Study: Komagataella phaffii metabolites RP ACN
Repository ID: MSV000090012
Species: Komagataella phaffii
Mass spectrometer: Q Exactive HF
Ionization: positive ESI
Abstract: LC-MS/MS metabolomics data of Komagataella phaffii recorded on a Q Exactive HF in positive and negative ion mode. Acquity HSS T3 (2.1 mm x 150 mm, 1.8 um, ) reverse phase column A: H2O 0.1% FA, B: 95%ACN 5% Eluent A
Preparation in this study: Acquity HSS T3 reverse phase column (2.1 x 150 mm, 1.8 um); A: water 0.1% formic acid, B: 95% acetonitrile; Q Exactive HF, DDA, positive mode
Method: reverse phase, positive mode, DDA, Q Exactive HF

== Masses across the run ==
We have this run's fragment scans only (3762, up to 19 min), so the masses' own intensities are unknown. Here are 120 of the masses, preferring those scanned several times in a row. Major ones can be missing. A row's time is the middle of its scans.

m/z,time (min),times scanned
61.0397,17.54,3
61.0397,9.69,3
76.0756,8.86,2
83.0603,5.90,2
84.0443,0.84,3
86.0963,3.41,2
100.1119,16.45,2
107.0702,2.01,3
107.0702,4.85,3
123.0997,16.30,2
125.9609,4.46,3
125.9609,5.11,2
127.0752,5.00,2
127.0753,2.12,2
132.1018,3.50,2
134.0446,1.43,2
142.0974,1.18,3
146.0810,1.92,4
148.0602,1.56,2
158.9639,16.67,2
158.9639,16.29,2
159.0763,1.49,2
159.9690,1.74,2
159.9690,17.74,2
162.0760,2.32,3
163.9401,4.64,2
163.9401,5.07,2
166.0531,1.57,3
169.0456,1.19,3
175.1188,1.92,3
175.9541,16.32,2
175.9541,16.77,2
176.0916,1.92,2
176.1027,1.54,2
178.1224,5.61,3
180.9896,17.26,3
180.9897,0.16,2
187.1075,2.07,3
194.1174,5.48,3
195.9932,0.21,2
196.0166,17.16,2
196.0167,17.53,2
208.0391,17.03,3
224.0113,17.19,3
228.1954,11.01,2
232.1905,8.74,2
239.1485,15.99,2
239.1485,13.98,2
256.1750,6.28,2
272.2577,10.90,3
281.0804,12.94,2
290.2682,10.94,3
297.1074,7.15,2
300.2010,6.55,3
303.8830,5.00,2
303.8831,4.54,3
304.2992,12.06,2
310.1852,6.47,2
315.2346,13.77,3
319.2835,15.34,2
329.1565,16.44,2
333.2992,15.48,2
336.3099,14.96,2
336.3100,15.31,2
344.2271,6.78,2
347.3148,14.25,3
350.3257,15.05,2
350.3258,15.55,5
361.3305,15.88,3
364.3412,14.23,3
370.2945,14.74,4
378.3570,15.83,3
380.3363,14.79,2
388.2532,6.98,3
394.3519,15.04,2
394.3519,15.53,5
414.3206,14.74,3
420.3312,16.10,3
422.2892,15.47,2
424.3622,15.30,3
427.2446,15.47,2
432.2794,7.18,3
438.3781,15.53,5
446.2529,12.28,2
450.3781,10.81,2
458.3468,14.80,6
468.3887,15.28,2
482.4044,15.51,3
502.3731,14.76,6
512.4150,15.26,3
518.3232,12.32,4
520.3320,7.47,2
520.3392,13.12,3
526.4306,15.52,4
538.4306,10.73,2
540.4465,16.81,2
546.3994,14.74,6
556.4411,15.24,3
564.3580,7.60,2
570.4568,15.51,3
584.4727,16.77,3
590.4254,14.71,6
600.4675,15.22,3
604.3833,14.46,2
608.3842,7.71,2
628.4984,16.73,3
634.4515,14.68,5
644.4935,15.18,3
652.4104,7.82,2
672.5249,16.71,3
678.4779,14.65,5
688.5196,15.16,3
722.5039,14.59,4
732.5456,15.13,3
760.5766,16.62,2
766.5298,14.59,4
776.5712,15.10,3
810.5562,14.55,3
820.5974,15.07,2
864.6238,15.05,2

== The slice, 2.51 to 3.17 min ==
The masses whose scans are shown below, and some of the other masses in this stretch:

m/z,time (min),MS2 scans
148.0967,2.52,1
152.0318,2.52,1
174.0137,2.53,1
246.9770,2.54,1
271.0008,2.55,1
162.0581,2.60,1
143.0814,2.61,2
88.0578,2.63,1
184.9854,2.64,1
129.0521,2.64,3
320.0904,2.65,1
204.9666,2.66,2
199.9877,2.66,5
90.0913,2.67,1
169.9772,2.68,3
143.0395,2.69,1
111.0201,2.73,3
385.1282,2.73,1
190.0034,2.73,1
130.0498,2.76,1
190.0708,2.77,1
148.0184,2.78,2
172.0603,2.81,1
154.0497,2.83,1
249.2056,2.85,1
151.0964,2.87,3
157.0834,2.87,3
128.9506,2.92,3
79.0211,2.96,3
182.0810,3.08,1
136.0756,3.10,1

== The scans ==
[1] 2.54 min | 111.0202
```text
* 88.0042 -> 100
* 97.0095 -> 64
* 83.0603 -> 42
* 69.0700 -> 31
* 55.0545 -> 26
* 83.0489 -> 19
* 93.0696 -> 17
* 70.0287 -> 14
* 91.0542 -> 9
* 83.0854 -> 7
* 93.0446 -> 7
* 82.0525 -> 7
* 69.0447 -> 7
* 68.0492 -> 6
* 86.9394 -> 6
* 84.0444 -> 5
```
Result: Unknown.

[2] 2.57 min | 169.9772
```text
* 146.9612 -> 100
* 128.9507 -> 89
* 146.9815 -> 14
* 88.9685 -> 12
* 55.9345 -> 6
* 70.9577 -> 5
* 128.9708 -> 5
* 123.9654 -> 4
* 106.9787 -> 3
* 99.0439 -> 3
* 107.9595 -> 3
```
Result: Reads as inorganic or metal-containing ion. Estimated probability 0.80.

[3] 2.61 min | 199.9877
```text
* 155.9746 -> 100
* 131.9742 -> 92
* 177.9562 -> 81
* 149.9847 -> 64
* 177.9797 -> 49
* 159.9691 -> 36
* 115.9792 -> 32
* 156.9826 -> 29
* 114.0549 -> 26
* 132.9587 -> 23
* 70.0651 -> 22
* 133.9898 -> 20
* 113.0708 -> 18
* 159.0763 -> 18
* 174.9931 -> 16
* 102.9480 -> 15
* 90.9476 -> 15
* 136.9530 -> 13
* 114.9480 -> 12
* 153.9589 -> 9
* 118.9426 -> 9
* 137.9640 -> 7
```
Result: Reads as inorganic or metal-containing ion. Estimated probability 0.80.

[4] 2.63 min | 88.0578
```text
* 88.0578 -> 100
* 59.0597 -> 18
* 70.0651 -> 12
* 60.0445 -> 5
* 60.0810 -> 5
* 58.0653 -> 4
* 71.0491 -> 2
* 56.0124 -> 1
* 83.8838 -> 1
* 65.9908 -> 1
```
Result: Unknown.

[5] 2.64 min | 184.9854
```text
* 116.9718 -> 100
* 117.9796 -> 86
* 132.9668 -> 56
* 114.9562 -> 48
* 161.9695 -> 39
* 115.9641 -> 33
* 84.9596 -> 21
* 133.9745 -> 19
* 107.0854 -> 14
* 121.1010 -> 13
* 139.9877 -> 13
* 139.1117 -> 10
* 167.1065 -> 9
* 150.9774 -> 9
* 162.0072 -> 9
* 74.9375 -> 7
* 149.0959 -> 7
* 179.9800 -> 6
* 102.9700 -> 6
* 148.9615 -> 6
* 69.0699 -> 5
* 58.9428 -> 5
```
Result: Reads as inorganic or metal-containing ion. Estimated probability 0.80.

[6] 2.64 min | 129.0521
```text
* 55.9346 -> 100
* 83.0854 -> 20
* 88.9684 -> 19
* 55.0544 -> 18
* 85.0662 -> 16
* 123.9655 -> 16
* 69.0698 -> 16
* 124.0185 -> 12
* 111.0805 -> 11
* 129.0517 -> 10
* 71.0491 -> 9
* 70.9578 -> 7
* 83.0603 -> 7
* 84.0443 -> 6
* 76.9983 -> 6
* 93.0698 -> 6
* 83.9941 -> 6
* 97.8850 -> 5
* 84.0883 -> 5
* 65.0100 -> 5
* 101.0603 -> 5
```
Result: Tentative composition C4H10NaO3+.

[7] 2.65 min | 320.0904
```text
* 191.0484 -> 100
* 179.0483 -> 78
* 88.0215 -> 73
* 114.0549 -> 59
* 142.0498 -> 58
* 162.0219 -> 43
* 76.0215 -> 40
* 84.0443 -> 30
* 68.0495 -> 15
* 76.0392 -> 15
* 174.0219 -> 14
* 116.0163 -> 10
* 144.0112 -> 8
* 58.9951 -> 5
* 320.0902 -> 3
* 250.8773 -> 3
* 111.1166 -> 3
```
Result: Ion C11H18N3O6S+, likely [M+H]+ of C11H17N3O6S; structure open. Estimated probability 0.86. Likely class: Carboxylic acids and derivatives.
Peak assignments:
- 58.9951 C2H3S+
- 68.0495 C4H6N+
- 76.0215 C2H6NS+
- 76.0392 C2H6NO2+
- 84.0443 C4H6NO+
- 88.0215 C3H6NS+
- 114.0549 C5H8NO2+
- 116.0163 C4H6NOS+
- 142.0498 C6H8NO3+ (loss of C5H10N2O3S)
- 144.0112 C5H6NO2S+ (loss of C6H12N2O4)
- 162.0219 C5H8NO3S+ (loss of C6H10N2O3)
- 174.0219 C6H8NO3S+ (loss of C5H10N2O3)
- 179.0483 C5H11N2O3S+ (loss of C6H7NO3)
- 191.0484 C6H11N2O3S+ (loss of C5H7NO3)
- 320.0902 C11H18N3O6S+ (precursor)
Possible structures for C11H17N3O6S [M+H]+ (probability):
- NC(CSCN1C(=O)CCC1C(=O)O)C(=O)NCC(=O)O 19%
- not listed 81%

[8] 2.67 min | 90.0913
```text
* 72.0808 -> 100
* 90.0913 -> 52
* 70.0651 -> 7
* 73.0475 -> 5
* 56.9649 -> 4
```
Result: [M+H]+ of C4H11NO; a weak lead is Dimethylethanolamine, CN(C)CCO or something close to it. Estimated probability 0.52. Likely class: Organonitrogen compounds.
Peak assignments:
- 72.0808 C4H10N+ (loss of H2O)
- 90.0913 C4H12NO+ (precursor)
Possible structures for C4H11NO [M+H]+ (probability):
- Dimethylethanolamine, CN(C)CCO 45%
- not listed 55%

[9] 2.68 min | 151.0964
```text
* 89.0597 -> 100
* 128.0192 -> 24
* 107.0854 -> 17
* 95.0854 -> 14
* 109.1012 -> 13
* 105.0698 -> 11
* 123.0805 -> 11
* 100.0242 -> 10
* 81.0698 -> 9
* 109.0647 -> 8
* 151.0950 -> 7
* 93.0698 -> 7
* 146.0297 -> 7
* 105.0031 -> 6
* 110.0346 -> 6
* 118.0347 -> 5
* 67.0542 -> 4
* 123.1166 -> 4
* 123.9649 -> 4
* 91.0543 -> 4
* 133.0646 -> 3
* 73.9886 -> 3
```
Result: [M+H]+ of C6H14O4; best candidate, uncertain: Triethylene glycol, OCCOCCOCCO. Estimated probability 0.65. Likely class: Organooxygen compounds.
Peak assignments:
- 67.0542 C5H7+
- 89.0597 C4H9O2+ (loss of C2H6O2)
- 151.0950 C6H15O4+ (precursor)
Possible structures for C6H14O4 [M+H]+ (probability):
- Triethylene glycol, OCCOCCOCCO 65%
- not listed 35%

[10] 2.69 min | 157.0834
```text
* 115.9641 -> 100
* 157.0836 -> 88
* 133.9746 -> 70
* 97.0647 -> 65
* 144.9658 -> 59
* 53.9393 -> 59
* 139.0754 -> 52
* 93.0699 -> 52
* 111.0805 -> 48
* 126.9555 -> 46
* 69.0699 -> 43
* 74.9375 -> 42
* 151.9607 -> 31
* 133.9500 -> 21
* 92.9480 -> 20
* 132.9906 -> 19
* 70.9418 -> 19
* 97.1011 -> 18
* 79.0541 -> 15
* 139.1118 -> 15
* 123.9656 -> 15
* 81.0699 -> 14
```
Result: Composition C6H14NaO3+; not identified further. Another ion of the same compound would help confirm this. Much of the strong signal is not assigned to this ion.

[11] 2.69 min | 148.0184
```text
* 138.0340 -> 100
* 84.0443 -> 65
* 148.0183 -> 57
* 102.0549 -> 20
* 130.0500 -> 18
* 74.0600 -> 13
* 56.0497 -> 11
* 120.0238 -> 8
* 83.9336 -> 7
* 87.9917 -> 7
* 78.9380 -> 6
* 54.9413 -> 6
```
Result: By mass alone: 56.0497 C3H6N+.

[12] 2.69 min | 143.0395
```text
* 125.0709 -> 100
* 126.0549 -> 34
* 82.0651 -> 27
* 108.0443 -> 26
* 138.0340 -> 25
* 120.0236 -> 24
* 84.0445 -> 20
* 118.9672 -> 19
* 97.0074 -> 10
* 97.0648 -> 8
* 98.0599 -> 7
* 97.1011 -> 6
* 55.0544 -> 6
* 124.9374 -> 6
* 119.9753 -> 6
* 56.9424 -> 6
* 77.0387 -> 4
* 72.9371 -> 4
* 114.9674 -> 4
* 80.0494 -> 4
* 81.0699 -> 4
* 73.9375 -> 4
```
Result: By mass alone: 98.0599 C5H8NO+, 97.0648 C6H9O+, 84.0445 C4H6NO+, 82.0651 C5H8N+. Often a marker: 84.0445 (glutamate or glutamine fragment); isomers are possible.

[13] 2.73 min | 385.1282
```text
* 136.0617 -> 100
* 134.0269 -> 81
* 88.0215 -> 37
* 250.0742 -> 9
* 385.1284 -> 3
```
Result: Level 2: S-adenosylhomocysteine | C14H20N6O5S | [M+H]+ | Nc1ncnc2c1ncn2C1OC(CSCCC(N)C(=O)O)C(O)C1O.
Peak assignments:
- 88.0215 C3H6NS+
- 134.0269 C4H8NO2S+
- 136.0617 C5H6N5+ protonated adenine
- 250.0742 C9H16NO5S+ (loss of C5H5N5)
- 385.1284 C14H21N6O5S+ (precursor)

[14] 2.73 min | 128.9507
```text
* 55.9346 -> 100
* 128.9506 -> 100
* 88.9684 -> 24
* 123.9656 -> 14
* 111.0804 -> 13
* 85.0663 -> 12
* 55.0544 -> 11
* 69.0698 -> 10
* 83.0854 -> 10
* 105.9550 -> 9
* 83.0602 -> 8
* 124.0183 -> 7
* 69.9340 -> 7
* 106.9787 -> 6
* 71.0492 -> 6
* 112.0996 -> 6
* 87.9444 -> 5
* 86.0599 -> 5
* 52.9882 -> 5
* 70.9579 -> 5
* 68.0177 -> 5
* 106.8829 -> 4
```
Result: Reads as iron adduct ion (FeC2H3NO2+). Estimated probability 0.97.

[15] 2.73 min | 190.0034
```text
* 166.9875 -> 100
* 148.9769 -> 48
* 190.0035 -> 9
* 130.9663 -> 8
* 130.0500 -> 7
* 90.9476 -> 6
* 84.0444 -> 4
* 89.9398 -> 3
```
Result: Reads as inorganic or metal-containing ion. Estimated probability 0.80.

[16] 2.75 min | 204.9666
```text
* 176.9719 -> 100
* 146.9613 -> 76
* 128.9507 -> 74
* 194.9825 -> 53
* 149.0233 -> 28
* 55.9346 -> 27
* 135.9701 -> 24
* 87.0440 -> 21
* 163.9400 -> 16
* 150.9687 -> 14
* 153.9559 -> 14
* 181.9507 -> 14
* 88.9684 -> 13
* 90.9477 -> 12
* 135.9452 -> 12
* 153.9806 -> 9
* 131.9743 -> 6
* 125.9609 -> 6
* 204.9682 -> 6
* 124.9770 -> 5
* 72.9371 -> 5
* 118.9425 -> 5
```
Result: Reads as inorganic or metal-containing ion. Estimated probability 0.80.

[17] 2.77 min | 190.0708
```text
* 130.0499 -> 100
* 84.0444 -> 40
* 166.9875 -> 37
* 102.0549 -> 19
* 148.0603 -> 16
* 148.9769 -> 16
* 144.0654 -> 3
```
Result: [M+H]+ of N-acetyl-dl-glutamic acid (C7H11NO5); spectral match. CC(O)=NC(CCC(=O)O)C(=O)O No standard was run, so an isomer is possible.
Peak assignments:
- 84.0444 C4H6NO+ (loss of C3H6O4)
- 102.0549 C4H8NO2+ (loss of C3H4O3)
- 130.0499 C5H8NO3+ (loss of C2H4O2)
- 144.0654 C6H10NO3+ (loss of CH2O2)
- 148.0603 C5H10NO4+ (loss of C2H2O)

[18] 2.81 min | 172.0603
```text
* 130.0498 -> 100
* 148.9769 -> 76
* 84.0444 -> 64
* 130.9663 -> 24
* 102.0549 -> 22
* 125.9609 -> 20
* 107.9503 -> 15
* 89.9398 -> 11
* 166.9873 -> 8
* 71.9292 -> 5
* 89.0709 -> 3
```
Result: Elutes with scan 17, and the two masses fit one molecule, C7H11NO5, as [M+H]+ there and [M+H-H2O]+ here. So this ion is probably C7H10NO4+.
Peak assignments:
- 84.0444 C4H6NO+ (loss of C3H4O3)
- 102.0549 C4H8NO2+ (loss of C3H2O2)
- 130.0498 C5H8NO3+ (loss of C2H2O)
Possible structures for C7H11NO5 [M+H-H2O]+ (probability):
- N-acetyl-dl-glutamic acid, CC(=O)NC(CCC(=O)O)C(=O)O 33%
- not listed 67%

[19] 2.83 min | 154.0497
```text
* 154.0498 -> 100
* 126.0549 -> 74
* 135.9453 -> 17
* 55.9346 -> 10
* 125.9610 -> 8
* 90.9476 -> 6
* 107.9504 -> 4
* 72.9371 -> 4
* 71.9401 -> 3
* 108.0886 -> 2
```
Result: Composition C7H8NO3+; not identified further. Estimated probability 1.00. Likely class: Pyridines and derivatives.
Peak assignments:
- 126.0549 C6H8NO2+ (loss of CO)
- 154.0498 C7H8NO3+ (precursor)

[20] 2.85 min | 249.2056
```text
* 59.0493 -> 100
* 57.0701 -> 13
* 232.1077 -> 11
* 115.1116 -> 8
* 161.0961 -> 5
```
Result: Ion C13H29O4+, likely [M+H]+ of C13H28O4; structure open. Estimated probability 0.99. Likely class: Organooxygen compounds.
Peak assignments:
- 57.0701 C4H9+ (loss of C9H20O4)
- 59.0493 C3H7O+ (loss of C10H22O3)
- 115.1116 C7H15O+ (loss of C6H14O3)
Possible structures for C13H28O4 [M+H]+ (probability):
- Tri(propylene glycol) butyl ether, CCCCOCC(C)OCC(C)OCC(C)O 11%
- 2-[2-(2-butoxypropoxy)propoxy]propan-1-ol, CCCCOC(C)COC(C)COC(C)CO 4%
- 3-[3-(3-butoxypropoxy)propoxy]propan-1-ol, CCCCOCCCOCCCOCCCO 3%
- not listed 82%

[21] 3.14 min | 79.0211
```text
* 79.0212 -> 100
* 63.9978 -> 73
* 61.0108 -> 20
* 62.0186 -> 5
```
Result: [M+H]+ of C2H6OS; probably Dimethyl sulfoxide, C[S+](C)[O-] or a near isomer. Estimated probability 0.78.
Peak assignments:
- 61.0108 C2H5S+ (loss of H2O)
- 79.0212 C2H7OS+ (precursor)
Possible structures for C2H6OS [M+H]+ (probability):
- Dimethyl sulfoxide, C[S+](C)[O-] 42%
- not listed 58%

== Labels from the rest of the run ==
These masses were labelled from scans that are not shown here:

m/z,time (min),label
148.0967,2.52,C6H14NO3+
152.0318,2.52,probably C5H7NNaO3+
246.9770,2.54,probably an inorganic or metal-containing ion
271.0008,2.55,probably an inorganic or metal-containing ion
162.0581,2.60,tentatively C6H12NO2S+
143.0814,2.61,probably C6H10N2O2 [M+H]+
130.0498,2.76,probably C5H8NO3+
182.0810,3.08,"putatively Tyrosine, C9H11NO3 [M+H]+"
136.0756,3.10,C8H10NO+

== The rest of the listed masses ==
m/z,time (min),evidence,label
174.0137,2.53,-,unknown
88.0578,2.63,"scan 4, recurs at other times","unknown (perhaps background, or a peak's tail)"
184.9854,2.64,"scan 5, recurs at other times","probably an inorganic or metal-containing ion (perhaps background, or a peak's tail)"
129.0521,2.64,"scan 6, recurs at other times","tentatively C4H10NaO3+ (perhaps background, or a peak's tail)"
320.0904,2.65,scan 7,probably C11H17N3O6S [M+H]+
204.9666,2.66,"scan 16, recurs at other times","probably an inorganic or metal-containing ion (perhaps background, or a peak's tail)"
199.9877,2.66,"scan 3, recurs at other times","probably an inorganic or metal-containing ion (perhaps background, or a peak's tail)"
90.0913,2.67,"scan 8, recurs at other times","tentatively Dimethylethanolamine or an isomer, C4H11NO [M+H]+ (perhaps background, or a peak's tail)"
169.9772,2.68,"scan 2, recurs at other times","probably an inorganic or metal-containing ion (perhaps background, or a peak's tail)"
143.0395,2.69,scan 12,unknown
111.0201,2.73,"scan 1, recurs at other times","unknown (perhaps background, or a peak's tail)"
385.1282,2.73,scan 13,"putatively S-adenosylhomocysteine, C14H20N6O5S [M+H]+"
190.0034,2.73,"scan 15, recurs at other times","probably an inorganic or metal-containing ion (perhaps background, or a peak's tail)"
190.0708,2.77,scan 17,"putatively N-acetyl-dl-glutamic acid, C7H11NO5 [M+H]+"
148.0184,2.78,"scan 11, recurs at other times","unknown (perhaps background, or a peak's tail)"
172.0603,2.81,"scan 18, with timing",probably [M+H-H2O]+ of the molecule that gives 190.0708 (putatively N-acetyl-dl-glutamic acid)
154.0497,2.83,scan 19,C7H8NO3+
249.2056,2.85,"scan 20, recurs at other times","probably C13H28O4 [M+H]+ (perhaps background, or a peak's tail)"
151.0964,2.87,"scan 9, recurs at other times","tentatively Triethylene glycol, C6H14O4 [M+H]+, usually a lab contaminant (perhaps background, or a peak's tail)"
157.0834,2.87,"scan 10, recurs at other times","probably C6H14NaO3+ (the spectrum may be mixed) (perhaps background, or a peak's tail)"
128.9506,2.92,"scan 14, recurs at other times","probably an iron adduct ion (perhaps background, or a peak's tail)"
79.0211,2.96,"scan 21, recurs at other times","likely Dimethyl sulfoxide or an isomer, C2H6OS [M+H]+, usually a lab contaminant (perhaps background, or a peak's tail)"

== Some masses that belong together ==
- At 2.77 min, 2 masses probably come from one molecule, putatively N-acetyl-dl-glutamic acid (C7H11NO5): 190.0708 [M+H]+ and 172.0603 [M+H-H2O]+.